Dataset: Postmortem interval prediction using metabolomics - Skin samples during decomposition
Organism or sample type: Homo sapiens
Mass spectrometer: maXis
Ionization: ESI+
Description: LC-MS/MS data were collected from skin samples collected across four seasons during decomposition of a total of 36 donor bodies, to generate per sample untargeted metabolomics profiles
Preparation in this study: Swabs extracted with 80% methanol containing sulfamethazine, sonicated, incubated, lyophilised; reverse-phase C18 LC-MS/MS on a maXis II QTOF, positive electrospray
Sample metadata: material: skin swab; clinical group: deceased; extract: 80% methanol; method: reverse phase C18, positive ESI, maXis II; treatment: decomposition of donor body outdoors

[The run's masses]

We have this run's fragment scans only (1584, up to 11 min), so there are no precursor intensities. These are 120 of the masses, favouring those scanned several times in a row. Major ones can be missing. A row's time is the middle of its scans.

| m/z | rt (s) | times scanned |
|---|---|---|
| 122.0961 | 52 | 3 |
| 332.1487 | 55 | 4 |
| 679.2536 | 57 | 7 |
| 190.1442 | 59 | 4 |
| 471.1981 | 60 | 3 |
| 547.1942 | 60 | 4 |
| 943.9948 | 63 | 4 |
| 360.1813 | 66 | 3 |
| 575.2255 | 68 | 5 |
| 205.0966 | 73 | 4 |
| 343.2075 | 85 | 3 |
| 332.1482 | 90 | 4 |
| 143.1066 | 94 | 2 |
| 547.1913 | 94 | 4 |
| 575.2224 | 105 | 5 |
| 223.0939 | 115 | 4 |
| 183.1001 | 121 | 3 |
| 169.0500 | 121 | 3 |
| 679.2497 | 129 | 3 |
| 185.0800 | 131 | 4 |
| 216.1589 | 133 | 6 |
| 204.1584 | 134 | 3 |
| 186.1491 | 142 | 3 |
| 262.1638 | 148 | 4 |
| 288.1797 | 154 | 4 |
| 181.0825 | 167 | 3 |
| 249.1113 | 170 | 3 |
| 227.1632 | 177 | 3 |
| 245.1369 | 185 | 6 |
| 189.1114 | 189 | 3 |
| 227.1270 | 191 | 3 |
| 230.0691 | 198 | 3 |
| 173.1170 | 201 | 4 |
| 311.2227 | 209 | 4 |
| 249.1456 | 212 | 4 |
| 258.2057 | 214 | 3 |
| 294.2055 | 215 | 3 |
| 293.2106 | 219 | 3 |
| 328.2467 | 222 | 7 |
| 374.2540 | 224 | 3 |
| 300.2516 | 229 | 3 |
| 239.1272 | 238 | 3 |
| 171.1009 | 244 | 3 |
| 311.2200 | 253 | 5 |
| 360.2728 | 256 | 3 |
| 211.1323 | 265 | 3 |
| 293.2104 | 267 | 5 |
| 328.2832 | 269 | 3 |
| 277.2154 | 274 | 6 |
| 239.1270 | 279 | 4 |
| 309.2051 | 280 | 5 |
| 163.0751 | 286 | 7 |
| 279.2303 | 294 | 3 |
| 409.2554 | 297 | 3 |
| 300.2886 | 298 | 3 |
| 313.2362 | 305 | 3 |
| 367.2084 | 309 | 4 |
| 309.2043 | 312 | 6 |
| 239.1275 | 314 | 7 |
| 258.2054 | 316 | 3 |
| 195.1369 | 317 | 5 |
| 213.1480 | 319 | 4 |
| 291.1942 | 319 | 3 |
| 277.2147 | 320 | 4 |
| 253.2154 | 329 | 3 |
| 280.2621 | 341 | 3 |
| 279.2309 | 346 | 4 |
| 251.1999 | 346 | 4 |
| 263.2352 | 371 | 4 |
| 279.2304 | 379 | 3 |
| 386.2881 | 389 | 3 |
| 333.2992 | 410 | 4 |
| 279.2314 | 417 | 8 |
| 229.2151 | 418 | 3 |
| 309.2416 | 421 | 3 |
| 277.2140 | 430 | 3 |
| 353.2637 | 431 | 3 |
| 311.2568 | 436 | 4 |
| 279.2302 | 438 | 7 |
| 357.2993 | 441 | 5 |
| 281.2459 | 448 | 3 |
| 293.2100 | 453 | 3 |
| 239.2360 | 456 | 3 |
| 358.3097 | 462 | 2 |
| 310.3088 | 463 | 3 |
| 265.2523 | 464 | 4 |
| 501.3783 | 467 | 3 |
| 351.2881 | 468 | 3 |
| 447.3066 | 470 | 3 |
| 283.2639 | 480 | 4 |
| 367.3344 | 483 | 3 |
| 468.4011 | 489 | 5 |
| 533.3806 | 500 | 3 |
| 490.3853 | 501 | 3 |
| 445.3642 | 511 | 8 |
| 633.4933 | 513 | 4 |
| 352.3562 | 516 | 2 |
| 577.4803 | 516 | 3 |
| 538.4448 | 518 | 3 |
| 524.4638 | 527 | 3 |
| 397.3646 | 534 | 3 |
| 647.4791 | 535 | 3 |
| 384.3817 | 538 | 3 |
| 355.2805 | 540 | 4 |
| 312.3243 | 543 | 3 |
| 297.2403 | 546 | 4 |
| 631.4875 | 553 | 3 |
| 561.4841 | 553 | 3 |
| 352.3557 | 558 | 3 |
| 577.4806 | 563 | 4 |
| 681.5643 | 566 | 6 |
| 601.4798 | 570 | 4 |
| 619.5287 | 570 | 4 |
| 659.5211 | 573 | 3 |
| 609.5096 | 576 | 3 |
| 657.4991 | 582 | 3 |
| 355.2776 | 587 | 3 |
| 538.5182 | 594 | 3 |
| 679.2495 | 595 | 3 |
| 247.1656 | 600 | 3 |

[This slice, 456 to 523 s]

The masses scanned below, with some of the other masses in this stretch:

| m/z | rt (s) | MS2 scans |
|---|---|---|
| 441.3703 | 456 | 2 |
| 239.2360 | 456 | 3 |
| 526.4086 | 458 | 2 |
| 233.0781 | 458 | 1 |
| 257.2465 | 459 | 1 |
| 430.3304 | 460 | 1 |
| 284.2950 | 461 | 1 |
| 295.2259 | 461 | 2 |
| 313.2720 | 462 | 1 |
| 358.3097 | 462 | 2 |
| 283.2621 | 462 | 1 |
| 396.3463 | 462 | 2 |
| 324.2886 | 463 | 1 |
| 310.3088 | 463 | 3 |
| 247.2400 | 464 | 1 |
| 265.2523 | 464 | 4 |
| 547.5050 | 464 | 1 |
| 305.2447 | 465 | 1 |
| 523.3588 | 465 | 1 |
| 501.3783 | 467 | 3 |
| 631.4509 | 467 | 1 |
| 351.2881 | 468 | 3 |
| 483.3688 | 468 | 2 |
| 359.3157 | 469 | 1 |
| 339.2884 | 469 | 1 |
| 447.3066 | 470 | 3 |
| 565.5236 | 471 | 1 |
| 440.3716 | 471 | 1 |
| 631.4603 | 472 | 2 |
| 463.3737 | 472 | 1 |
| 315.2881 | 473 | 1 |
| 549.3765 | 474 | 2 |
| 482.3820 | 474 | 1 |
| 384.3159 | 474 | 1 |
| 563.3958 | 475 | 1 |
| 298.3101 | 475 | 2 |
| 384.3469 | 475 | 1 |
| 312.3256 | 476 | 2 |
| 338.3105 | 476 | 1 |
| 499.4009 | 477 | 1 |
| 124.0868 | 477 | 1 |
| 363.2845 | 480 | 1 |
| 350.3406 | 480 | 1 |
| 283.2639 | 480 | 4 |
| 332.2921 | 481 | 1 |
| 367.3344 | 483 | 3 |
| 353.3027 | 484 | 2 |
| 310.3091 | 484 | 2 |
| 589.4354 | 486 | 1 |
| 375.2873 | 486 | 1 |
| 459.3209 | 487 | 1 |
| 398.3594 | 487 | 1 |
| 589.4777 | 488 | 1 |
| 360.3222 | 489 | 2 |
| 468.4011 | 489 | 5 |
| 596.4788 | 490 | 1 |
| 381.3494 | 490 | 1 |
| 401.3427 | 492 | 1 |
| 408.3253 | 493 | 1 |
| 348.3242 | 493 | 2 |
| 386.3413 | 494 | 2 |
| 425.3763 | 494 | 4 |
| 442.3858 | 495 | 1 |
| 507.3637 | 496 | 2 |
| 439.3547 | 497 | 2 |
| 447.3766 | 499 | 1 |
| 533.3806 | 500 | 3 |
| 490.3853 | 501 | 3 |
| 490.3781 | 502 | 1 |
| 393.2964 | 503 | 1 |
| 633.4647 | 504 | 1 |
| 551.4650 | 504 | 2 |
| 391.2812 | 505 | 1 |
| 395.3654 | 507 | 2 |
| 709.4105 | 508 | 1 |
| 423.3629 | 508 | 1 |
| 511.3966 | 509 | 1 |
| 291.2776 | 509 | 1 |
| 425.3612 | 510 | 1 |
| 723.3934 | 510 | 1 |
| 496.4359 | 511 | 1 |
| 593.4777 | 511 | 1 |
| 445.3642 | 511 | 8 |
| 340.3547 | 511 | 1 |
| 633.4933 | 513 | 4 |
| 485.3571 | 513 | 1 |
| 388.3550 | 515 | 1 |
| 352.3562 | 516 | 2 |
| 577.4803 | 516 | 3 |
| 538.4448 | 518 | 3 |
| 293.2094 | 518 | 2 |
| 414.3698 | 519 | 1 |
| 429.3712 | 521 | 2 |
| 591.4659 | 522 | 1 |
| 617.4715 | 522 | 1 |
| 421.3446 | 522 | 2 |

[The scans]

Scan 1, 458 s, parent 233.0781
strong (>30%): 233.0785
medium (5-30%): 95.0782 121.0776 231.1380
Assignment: Tentative composition C11H14NaO4+. Another ion of the same compound would help confirm this.

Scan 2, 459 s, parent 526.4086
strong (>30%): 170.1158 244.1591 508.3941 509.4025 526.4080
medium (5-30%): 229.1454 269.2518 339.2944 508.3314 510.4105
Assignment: Composition C30H56NO6+; not identified further. A better scan would help confirm this.

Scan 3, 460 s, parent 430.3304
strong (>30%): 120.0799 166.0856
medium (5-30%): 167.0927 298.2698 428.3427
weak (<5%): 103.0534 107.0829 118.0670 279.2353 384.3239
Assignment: Ion C27H44NO3+, likely [M+H]+ of C27H43NO3; structure open.
Fragment ions:
  384.3239 C26H42NO+
  166.0856 C9H12NO2+
  120.0799 C8H10N+
  103.0534 C8H7+

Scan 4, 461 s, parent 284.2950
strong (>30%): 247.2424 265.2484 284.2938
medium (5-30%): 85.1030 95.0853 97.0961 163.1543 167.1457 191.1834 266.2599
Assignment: Tentative composition C18H38NO+. A better scan would help confirm this. Much of the strong signal is not assigned to this ion.

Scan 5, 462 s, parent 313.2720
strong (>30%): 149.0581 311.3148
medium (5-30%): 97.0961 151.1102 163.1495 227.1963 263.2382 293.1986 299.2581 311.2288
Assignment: Tentative composition C19H37O3+. Much of the strong signal is not assigned to this ion.

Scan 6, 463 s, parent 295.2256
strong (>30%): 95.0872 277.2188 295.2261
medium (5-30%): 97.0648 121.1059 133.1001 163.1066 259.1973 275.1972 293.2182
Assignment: Composition C18H31O3+; not identified further.
Fragment ions:
  295.2261 C18H31O3+ precursor
  277.2188 C18H29O2+
  133.1001 C10H13+
  97.0648 C6H9O+
  95.0872 C7H11+

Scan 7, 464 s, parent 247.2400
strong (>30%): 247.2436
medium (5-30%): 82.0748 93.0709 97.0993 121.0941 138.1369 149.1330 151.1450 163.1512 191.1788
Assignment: Tentative composition C18H31+.

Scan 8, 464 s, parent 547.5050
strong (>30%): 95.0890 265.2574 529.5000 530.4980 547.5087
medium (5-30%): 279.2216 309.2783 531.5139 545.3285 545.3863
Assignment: Tentative composition C36H67O3+. Another ion of the same compound would help confirm this.

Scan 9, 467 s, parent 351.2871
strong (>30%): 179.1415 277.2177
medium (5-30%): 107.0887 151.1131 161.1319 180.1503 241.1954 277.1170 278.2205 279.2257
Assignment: Tentative composition C22H39O3+.
Fragment ions:
  277.2177 C18H29O2+
  179.1415 C12H19O+
  161.1319 C12H17+
  151.1131 C10H15O+

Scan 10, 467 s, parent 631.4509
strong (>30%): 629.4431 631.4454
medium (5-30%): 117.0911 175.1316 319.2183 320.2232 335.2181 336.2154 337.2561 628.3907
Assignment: Tentative formulas, best first: C33H63N2O9+ 0.13. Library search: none.

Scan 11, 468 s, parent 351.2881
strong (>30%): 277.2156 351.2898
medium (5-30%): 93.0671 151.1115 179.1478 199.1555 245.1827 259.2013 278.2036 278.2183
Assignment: Composition C22H39O3+; not identified further.
Fragment ions:
  351.2898 C22H39O3+ precursor
  277.2156 C18H29O2+
  151.1115 C10H15O+

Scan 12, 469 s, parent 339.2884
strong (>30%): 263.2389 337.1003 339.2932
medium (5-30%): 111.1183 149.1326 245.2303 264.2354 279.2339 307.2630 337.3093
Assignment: Precursor loses CH4O to 307.2630. Small ions: 111.1183 C8H15+. No formula scored well. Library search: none.

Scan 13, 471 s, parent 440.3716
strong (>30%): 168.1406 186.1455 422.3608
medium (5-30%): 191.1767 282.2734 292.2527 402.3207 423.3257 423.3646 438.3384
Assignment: Precursor loses H2O to 422.3608. No formula scored well. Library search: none.

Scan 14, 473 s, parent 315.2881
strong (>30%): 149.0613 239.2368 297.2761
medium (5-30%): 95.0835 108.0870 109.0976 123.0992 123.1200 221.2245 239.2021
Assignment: Ion C19H39O3+, likely [M+H]+ of C19H38O3; structure open. A better scan would help confirm this.
Fragment ions:
  297.2761 C19H37O2+
  239.2368 C16H31O+
  221.2245 C16H29+
Chance of each structure for C19H38O3 [M+H]+:
  2-hydroxypropyl hexadecanoate, CCCCCCCCCCCCCCCC(=O)OCC(C)O, p=16%
  other, p=84%

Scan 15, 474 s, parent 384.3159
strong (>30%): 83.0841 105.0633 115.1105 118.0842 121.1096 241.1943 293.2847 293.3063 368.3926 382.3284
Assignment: Small ions: 83.0841 C6H11+. No formula scored well. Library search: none.

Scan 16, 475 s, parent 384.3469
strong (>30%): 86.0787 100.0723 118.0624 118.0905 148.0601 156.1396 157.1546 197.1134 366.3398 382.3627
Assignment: Tentative composition C23H46NO3+. Much of the strong signal is not assigned to this ion.

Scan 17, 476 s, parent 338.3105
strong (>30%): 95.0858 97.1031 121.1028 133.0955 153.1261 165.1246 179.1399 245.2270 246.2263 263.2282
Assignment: Small ions: 133.0955 C5H13N2O2+, 121.1028 C9H13+. No formula scored well. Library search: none.

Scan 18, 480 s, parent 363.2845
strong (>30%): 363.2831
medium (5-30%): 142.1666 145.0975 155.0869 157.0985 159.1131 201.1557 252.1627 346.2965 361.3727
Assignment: Composition C21H40NaO3+; not identified further. Another ion of the same compound would help confirm this.

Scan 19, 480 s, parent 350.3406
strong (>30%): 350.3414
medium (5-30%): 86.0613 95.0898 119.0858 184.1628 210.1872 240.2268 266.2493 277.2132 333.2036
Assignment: Tentative composition C23H44NO+. A better scan would help confirm this.

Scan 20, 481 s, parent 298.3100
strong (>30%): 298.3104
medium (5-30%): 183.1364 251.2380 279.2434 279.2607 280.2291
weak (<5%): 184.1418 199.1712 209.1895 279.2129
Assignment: Tentative composition C19H40NO+. A better scan would help confirm this.

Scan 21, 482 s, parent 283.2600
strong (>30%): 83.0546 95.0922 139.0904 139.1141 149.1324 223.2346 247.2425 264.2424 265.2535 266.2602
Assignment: Composition C18H35O2+; not identified further. A better scan would help confirm this.

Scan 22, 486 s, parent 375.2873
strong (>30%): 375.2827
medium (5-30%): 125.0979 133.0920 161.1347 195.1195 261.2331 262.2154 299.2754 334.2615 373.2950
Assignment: Tentative composition C22H40NaO3+. Another ion of the same compound would help confirm this.

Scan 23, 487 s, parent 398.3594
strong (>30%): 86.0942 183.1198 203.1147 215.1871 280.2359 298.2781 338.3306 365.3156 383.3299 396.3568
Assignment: Tentative composition C24H48NO3+. A better scan would help confirm this. Much of the strong signal is not assigned to this ion.

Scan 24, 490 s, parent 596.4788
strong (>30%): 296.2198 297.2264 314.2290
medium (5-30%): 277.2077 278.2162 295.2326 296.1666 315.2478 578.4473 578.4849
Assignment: No formula scored well. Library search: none.

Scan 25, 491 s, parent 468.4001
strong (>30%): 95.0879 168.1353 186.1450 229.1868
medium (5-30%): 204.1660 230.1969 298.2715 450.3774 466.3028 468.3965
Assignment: Tentative composition C28H54NO4+. A better scan would help confirm this. Much of the strong signal is not assigned to this ion.

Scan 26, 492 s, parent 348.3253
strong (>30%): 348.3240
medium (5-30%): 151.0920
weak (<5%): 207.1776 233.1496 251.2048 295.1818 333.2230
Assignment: Composition C21H43NNaO+; not identified further. Another ion of the same compound would help confirm this.

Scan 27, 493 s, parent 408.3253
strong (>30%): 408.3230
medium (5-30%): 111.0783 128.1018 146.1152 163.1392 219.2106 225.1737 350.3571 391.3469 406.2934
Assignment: Composition C26H43NNaO+; not identified further. Another ion of the same compound would help confirm this. Much of the strong signal is not assigned to this ion.

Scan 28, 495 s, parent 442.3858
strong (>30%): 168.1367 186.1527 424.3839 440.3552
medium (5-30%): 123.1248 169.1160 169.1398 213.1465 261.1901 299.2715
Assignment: Tentative composition C26H52NO4+. Much of the strong signal is not assigned to this ion.

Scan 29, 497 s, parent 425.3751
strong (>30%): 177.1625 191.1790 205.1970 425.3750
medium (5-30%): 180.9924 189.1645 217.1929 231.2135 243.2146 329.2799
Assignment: Composition C30H49O+; not identified further.
Fragment ions:
  425.3750 C30H49O+ precursor
  231.2135 C17H27+
  217.1929 C16H25+
  205.1970 C15H25+
  191.1790 C14H23+
  189.1645 C14H21+
  177.1625 C13H21+
Chance of each structure for C30H52O3 [M+H-2H2O]+:
  Protopanaxadiol, CC(C)=CCCC(C)(O)C1CCC2(C)C1C(O)CC1C3(C)CCC(O)C(C)(C)C3CCC12C, p=24%
  other, p=76%

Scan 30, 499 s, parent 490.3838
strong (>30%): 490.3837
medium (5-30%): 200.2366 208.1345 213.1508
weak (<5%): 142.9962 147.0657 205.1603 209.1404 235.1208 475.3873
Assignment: Tentative composition C28H53NNaO4+. Another ion of the same compound would help confirm this.

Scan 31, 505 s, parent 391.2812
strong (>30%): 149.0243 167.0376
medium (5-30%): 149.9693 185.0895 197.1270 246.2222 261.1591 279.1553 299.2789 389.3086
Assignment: Tentative composition C24H39O4+. Much of the strong signal is not assigned to this ion.

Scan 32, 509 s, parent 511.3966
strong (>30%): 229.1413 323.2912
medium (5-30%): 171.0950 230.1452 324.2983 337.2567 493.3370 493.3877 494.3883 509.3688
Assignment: Ion C30H55O6+, likely [M+H]+ of C30H54O6; structure open.
Fragment ions:
  493.3877 C30H53O5+
  337.2567 C17H37O6+
  323.2912 C21H39O2+
  229.1413 C12H21O4+
Chance of each structure for C30H54O6 [M+H]+:
  CCCCCCCCC=CCCCCCCCC(=O)OCC(C)OC(=O)CCCCCCCC(=O)O (in silico), p=5%
  CCCCCCCCC=CCCCCCCCC(=O)OCCCOC(=O)CCCCCCCC(=O)O (in silico), p=5%
  CCCCCCCCC=CCCCCCCCC(=O)OC(C)COC(=O)CCCCCCCC(=O)O (in silico), p=4%
  other, p=86%

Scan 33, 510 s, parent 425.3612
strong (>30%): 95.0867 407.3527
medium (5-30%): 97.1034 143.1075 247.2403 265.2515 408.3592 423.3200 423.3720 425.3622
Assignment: Tentative composition C26H49O4+.
Fragment ions:
  425.3622 C26H49O4+ precursor
  407.3527 C26H47O3+
  265.2515 C18H33O+
  247.2403 C18H31+
  143.1075 C8H15O2+
  95.0867 C7H11+

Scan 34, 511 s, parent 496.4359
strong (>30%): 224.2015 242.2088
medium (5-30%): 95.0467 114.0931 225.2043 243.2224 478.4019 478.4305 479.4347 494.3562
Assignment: A weak lead: Cer 30:2;O3, C30H57NO4, [M+H]+.
Fragment ions:
  478.4305 C30H56NO3+
  224.2015 C14H26NO+
  114.0931 C6H12NO+

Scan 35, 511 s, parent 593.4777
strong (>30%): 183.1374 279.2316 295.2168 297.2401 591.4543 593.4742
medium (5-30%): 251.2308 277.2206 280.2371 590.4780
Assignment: Composition C36H65O6+; not identified further. A better scan would help confirm this. Much of the strong signal is not assigned to this ion.

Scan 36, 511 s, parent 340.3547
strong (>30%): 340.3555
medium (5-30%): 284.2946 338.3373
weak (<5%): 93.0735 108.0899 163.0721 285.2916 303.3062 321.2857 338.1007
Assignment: Tentative composition C22H46NO+.

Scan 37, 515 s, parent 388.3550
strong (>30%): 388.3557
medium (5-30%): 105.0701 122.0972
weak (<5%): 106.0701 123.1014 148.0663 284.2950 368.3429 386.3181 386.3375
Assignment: Ion C26H46NO+, likely [M+H]+ of C26H45NO; structure open.
Fragment ions:
  388.3557 C26H46NO+ precursor
  284.2950 C18H38NO+
  122.0972 C8H12N+
  105.0701 C8H9+
Chance of each structure for C26H45NO [M+H]+:
  N-(2-phenylethyl)octadecanamide, CCCCCCCCCCCCCCCCCC(=O)NCCc1ccccc1 (in silico), p=11%
  other, p=89%

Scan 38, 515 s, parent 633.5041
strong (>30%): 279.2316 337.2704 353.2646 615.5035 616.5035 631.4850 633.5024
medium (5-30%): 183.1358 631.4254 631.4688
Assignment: Tentative composition C39H69O6+. A better scan would help confirm this.

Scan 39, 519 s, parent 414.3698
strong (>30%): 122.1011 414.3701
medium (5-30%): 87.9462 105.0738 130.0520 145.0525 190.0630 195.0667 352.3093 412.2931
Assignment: Tentative composition C28H48NO+. A better scan would help confirm this.

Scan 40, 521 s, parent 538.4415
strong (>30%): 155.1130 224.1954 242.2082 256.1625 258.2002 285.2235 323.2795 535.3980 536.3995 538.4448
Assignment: Tentative composition C32H60NO5+. A better scan would help confirm this. Much of the strong signal is not assigned to this ion.

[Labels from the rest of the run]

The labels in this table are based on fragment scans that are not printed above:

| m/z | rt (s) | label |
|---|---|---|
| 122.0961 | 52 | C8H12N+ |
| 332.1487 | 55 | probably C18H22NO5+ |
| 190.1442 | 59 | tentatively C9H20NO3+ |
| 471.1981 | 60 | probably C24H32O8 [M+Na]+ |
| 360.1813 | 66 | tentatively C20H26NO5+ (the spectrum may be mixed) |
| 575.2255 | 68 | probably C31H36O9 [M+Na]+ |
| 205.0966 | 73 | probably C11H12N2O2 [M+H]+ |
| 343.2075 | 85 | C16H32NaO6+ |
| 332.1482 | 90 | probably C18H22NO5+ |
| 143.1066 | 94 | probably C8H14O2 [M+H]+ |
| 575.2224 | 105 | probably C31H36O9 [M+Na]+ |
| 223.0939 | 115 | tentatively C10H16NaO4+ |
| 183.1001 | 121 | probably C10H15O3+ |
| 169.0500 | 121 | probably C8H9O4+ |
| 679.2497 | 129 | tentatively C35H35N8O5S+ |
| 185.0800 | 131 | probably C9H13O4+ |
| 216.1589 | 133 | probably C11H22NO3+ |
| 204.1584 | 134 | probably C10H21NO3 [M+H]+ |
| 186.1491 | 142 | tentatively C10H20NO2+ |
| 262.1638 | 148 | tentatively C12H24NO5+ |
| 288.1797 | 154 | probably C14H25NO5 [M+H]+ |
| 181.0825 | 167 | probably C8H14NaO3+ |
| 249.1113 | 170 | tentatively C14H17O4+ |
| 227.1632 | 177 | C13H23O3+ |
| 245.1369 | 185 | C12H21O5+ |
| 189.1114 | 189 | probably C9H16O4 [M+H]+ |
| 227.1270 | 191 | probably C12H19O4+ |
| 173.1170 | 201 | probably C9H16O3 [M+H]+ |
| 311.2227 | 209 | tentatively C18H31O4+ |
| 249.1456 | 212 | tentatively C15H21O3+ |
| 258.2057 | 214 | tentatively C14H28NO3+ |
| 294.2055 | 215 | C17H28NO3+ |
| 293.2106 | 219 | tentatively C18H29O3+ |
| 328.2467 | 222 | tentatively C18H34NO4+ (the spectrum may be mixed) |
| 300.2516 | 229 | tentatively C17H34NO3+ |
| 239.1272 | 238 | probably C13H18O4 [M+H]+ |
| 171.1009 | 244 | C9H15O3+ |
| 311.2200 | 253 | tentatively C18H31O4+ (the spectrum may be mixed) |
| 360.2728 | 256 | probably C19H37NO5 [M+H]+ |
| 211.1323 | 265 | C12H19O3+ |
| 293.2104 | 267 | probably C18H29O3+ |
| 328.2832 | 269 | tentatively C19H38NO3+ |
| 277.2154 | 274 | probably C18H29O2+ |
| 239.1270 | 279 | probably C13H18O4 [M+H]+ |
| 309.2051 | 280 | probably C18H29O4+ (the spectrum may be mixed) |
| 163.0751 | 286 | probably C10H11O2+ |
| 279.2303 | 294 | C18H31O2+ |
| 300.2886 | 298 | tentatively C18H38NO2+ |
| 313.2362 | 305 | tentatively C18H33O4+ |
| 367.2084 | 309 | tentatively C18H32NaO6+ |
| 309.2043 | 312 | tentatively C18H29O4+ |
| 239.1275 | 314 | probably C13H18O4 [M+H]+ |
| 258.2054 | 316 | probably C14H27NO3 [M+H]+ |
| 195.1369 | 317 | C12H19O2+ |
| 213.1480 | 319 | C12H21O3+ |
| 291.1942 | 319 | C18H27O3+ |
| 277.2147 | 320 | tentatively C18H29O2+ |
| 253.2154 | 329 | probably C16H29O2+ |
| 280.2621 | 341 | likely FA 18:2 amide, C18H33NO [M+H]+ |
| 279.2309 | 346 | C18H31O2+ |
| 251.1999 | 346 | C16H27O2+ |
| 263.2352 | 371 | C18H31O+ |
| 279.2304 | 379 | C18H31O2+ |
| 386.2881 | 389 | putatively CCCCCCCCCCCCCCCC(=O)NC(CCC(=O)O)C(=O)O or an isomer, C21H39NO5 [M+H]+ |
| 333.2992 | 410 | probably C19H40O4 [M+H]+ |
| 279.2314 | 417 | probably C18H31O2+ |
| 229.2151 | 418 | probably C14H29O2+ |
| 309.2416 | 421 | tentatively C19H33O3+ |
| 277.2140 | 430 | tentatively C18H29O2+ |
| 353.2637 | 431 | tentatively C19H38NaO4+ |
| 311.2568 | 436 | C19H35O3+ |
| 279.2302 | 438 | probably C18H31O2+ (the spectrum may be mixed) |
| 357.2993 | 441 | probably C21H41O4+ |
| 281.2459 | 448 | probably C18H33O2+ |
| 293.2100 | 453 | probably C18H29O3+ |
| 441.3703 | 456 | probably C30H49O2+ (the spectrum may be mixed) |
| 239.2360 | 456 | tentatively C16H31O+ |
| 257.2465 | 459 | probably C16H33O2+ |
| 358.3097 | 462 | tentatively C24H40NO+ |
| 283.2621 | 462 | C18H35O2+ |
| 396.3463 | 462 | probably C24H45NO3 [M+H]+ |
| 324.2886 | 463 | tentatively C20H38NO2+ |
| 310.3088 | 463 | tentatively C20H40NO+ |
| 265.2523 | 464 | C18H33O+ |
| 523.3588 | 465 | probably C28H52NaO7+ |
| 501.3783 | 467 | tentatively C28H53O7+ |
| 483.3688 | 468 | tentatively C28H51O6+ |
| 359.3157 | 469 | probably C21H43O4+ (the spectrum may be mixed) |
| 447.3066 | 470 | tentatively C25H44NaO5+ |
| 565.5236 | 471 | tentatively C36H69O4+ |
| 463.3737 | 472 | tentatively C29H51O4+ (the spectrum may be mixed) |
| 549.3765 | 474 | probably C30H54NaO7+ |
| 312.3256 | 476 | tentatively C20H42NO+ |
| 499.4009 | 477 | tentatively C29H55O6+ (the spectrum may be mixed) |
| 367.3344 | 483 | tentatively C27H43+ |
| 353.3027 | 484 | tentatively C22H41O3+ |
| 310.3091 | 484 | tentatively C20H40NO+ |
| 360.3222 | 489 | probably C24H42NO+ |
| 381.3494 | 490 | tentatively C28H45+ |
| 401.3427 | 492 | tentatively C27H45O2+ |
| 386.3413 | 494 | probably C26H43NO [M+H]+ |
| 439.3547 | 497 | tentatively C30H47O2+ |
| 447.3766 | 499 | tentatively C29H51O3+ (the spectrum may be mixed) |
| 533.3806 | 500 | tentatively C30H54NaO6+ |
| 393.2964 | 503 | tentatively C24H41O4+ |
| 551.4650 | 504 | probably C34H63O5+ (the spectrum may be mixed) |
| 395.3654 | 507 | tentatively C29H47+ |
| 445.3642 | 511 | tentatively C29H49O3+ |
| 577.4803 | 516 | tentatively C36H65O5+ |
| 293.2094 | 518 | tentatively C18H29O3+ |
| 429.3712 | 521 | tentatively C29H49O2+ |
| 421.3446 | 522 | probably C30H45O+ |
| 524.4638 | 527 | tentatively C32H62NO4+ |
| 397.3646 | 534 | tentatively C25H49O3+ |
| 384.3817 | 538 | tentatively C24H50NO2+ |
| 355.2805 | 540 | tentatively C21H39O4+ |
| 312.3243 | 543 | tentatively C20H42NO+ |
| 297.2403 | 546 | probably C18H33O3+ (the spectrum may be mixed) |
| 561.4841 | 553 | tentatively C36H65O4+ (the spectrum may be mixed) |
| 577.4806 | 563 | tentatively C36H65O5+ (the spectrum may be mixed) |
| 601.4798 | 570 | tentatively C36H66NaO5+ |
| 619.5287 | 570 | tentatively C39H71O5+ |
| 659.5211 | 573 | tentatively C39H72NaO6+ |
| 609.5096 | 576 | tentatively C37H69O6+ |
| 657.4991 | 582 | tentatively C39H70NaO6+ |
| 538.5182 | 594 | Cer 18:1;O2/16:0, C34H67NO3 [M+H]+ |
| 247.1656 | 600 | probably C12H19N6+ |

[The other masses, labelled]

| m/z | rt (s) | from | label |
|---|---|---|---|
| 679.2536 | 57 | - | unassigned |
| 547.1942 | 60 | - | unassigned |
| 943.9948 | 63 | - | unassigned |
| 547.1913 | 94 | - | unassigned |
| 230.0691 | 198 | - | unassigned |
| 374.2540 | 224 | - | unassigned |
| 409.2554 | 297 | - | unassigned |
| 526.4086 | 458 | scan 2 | probably C30H56NO6+ |
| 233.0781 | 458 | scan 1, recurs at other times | tentatively C11H14NaO4+ (perhaps background, or a peak's tail) |
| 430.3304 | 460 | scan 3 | probably C27H43NO3 [M+H]+ |
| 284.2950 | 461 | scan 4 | tentatively C18H38NO+ (the spectrum may be mixed) |
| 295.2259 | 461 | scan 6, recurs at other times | C18H31O3+ (perhaps background, or a peak's tail) |
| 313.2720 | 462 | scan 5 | tentatively C19H37O3+ (the spectrum may be mixed) |
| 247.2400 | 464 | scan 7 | tentatively C18H31+ |
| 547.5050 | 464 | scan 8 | tentatively C36H67O3+ |
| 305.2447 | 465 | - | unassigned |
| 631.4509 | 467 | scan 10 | unassigned |
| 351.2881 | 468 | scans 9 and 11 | tentatively C22H39O3+ |
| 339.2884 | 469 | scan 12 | unassigned |
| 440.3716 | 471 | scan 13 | unassigned |
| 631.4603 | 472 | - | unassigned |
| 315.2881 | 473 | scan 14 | probably C19H38O3 [M+H]+ |
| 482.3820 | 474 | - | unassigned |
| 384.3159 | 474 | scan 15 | unassigned |
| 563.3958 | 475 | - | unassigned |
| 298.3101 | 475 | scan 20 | tentatively C19H40NO+ |
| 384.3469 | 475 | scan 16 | tentatively C23H46NO3+ (the spectrum may be mixed) |
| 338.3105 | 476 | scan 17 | unassigned |
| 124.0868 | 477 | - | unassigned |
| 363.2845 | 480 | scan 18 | probably C21H40NaO3+ |
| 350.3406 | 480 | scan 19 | tentatively C23H44NO+ |
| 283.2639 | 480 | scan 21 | probably C18H35O2+ |
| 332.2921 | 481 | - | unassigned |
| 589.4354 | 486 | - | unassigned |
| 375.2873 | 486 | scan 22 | tentatively C22H40NaO3+ |
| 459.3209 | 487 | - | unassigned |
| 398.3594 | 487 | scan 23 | tentatively C24H48NO3+ (the spectrum may be mixed) |
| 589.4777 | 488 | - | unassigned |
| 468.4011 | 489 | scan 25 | tentatively C28H54NO4+ (the spectrum may be mixed) |
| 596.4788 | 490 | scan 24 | unassigned |
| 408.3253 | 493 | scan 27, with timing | probably [M+Na]+ of the molecule that gives 386.3413 (C26H43NO) |
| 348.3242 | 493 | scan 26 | probably C21H43NNaO+ |
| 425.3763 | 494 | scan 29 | C30H49O+ |
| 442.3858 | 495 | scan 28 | tentatively C26H52NO4+ (the spectrum may be mixed) |
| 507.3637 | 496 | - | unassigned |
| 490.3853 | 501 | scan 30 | tentatively C28H53NNaO4+ |
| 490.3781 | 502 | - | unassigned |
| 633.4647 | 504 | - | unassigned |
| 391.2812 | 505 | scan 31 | tentatively C24H39O4+ (the spectrum may be mixed) |
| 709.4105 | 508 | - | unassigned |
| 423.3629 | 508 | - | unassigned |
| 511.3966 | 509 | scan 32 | probably C30H54O6 [M+H]+ |
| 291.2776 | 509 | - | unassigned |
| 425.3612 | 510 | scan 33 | tentatively C26H49O4+ |
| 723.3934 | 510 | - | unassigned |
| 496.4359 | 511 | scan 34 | tentatively Cer 30:2;O3, C30H57NO4 [M+H]+ |
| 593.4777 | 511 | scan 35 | probably C36H65O6+ (the spectrum may be mixed) |
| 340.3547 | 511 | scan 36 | tentatively C22H46NO+ |
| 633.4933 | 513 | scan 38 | tentatively C39H69O6+ |
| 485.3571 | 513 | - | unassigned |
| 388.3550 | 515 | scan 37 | probably C26H45NO [M+H]+ |
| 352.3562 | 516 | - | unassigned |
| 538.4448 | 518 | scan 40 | tentatively C32H60NO5+ (the spectrum may be mixed) |
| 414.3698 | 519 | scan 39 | tentatively C28H48NO+ |
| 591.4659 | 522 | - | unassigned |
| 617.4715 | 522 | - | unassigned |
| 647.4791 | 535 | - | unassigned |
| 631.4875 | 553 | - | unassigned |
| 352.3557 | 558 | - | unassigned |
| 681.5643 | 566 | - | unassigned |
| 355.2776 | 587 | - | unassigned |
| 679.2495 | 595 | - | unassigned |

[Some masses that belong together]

- At 494 s, 2 masses probably come from one molecule, C26H43NO: 386.3413 [M+H]+ and 408.3253 [M+Na]+.